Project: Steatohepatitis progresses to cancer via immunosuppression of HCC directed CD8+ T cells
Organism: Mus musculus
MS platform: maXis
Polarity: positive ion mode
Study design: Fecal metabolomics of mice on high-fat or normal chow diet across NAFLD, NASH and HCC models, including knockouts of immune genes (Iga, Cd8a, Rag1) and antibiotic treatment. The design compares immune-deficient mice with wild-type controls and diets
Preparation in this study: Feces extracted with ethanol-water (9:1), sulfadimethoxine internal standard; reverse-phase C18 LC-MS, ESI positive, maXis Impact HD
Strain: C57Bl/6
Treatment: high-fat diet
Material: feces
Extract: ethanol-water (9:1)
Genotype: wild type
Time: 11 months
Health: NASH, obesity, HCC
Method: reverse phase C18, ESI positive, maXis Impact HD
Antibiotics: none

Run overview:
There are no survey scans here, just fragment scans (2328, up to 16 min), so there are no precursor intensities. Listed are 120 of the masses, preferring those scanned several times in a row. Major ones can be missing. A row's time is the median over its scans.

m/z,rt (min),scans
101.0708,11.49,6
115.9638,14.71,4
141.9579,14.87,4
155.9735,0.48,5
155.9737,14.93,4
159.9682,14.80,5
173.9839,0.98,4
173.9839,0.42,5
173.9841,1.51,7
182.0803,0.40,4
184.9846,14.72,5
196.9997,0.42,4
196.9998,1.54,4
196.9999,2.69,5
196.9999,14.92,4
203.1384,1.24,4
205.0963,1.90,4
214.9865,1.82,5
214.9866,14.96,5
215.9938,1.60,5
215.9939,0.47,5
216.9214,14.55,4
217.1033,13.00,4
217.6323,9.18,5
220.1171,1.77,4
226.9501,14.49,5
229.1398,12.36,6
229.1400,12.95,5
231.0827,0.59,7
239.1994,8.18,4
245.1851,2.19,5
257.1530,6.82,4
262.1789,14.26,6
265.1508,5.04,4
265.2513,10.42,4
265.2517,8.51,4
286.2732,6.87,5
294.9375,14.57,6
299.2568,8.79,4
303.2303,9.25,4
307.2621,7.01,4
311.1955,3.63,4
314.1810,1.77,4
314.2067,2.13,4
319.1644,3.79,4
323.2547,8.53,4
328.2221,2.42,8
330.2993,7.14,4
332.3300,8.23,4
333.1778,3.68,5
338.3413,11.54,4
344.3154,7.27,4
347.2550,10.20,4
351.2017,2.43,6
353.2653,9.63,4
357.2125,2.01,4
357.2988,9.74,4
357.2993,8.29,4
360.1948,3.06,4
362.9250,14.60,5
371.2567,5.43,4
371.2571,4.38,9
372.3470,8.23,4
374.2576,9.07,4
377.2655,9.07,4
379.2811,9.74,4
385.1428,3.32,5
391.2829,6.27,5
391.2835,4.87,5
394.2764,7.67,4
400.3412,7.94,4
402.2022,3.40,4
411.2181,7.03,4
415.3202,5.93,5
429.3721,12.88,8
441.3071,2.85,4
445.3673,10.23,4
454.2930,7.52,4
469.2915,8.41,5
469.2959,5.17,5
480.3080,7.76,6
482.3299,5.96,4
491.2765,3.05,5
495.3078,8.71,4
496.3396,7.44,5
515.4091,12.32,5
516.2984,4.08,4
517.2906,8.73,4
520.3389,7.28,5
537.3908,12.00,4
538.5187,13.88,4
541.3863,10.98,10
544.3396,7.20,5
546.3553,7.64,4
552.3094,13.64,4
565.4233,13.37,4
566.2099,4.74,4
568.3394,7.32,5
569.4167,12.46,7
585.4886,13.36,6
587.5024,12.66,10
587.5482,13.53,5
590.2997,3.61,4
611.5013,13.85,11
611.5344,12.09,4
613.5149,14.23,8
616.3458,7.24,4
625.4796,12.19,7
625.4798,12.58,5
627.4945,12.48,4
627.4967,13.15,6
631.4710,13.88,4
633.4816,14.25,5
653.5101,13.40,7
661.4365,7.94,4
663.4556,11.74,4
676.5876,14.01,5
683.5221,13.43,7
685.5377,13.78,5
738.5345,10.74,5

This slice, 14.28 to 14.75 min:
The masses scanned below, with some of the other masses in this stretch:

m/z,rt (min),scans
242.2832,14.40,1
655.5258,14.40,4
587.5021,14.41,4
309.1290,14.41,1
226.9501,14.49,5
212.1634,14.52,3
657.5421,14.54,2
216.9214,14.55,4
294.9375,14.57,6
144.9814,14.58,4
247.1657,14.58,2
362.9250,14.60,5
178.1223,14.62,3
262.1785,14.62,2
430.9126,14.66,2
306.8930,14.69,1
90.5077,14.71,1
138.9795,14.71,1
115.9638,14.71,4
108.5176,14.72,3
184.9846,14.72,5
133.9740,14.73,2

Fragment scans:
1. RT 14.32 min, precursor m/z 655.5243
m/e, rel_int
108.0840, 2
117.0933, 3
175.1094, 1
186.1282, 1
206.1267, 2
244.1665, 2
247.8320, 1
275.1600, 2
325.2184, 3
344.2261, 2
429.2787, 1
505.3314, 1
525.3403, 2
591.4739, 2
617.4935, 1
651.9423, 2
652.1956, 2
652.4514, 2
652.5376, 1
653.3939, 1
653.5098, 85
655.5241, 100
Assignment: Tentative composition C40H72NaO5+. This scan alone may not settle the call.

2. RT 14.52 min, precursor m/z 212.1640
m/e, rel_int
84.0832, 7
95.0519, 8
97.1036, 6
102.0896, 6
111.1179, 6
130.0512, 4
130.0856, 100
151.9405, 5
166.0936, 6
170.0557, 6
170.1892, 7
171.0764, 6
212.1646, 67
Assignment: The ion is C12H22NO2+. This scan alone may not settle the call.
Chance of each structure for C12H21NO2 [M+H]+:
  1-cyclohexylpiperidine-2-carboxylic acid, O=C(O)C1CCCCN1C1CCCCC1, p=22%
  1-(cyclohexylamino)cyclopentane-1-carboxylic acid, O=C(O)C1(NC2CCCCC2)CCCC1, p=18%
  cyclohexyl piperidine-2-carboxylate, O=C(OC1CCCCC1)C1CCCCN1, p=4%
  something else, p=56%
Assigned peaks:
  130.0856 = C6H12NO2+ (loss of C6H10)
  212.1646 = C12H22NO2+ precursor

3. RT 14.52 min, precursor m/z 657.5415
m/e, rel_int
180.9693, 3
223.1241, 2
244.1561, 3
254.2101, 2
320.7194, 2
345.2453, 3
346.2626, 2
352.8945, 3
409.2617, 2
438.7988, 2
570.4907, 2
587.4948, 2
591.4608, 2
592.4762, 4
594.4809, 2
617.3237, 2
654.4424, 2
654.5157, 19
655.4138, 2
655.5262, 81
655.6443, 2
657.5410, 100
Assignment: Reads as inorganic or metal-containing ion.

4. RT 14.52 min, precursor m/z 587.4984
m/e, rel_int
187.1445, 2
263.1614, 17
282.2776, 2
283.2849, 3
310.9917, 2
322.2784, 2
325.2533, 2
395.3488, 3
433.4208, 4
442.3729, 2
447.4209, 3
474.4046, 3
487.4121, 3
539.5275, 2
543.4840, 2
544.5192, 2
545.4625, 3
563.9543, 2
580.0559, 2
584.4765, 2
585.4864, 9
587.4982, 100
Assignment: Tentative composition C38H67O4+. This scan alone may not settle the call.

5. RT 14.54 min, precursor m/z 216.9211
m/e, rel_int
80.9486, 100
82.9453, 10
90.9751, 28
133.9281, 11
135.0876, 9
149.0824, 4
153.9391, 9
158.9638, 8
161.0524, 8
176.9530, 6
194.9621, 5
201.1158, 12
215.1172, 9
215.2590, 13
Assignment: Reads as salt cluster ion (C2O2ClF3Na3+).

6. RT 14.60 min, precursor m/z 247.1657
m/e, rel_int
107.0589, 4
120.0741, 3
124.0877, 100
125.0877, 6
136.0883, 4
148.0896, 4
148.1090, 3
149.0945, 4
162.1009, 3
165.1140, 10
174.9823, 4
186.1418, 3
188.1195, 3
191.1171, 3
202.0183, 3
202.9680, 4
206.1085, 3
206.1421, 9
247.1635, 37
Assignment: The ion is C12H19N6+. This scan alone may not settle the call.

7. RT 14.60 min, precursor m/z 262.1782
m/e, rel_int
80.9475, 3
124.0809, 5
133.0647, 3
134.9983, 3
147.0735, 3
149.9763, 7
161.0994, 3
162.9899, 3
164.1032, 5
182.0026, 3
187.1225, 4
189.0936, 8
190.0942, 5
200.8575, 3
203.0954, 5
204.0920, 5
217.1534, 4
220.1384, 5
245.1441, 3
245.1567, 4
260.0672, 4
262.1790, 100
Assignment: Tentative composition C16H24NO2+. This scan alone may not settle the call.

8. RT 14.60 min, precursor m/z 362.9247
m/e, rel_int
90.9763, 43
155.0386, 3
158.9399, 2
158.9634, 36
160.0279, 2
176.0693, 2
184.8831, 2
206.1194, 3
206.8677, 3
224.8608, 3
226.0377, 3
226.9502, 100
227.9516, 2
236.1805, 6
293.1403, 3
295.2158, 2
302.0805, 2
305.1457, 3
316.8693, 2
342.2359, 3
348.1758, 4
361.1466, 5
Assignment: Reads as salt cluster ion.

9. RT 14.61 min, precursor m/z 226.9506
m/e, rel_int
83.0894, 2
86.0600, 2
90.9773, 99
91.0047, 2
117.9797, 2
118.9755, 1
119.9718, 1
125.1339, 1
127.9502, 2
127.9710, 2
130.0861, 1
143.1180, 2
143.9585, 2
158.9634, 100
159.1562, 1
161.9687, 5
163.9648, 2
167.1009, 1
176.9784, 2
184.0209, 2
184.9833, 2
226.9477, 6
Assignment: Reads as salt cluster ion. This scan alone may not settle the call.

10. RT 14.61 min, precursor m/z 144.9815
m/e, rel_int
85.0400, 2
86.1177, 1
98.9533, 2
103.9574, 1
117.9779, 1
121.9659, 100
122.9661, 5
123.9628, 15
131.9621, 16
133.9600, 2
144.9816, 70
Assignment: Reads as inorganic or metal-containing ion.

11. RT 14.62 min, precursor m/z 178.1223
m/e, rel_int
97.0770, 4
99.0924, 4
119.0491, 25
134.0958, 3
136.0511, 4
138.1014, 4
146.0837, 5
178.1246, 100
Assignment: Precursor loses C3H9N to 119.0491. Small ions: 134.0958 C9H12N+. Ranked ion formulas (unconfirmed): C11H16NO+ 0.16. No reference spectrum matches.

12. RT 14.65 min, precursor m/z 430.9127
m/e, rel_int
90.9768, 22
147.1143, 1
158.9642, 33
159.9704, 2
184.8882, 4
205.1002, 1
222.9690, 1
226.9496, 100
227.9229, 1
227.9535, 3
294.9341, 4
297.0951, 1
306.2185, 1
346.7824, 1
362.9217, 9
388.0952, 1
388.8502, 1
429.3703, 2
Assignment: Reads as salt cluster ion.

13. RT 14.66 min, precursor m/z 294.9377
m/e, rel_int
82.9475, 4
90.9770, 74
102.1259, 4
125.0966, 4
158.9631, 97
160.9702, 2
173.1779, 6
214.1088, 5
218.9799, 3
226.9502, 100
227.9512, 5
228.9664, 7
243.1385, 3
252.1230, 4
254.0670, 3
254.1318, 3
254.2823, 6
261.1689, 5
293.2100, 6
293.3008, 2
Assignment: Reads as salt cluster ion.

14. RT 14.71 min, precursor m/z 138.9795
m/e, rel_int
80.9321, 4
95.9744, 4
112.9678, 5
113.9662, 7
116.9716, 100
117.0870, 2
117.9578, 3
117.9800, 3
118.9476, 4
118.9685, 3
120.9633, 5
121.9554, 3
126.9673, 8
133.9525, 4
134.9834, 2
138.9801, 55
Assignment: Reads as inorganic or metal-containing ion. This scan alone may not settle the call.

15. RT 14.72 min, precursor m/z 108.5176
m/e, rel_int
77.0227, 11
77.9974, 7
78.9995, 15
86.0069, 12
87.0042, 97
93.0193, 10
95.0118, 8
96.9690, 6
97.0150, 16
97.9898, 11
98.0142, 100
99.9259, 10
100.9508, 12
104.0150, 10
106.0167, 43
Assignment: Formula: undetermined. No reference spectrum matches.

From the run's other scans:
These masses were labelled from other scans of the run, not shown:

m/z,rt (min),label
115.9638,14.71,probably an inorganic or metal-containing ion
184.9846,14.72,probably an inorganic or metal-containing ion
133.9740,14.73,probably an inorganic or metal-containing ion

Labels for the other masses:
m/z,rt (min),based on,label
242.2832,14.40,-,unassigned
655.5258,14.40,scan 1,tentatively C40H72NaO5+
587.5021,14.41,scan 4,tentatively C38H67O4+
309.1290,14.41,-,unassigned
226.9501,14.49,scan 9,probably a salt cluster ion
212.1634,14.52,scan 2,probably C12H22NO2+
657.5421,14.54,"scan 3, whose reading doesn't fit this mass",unassigned
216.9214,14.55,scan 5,probably a salt cluster ion
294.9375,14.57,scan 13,probably a salt cluster ion
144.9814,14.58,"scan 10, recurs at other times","probably an inorganic or metal-containing ion (perhaps background, or a peak's tail)"
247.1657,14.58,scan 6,probably C12H19N6+
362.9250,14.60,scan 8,probably a salt cluster ion
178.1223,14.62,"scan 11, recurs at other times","unassigned (perhaps background, or a peak's tail)"
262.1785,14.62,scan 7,tentatively C16H24NO2+
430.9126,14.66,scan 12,probably a salt cluster ion
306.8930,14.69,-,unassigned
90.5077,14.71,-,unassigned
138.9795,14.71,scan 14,probably an inorganic or metal-containing ion
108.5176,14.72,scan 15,unassigned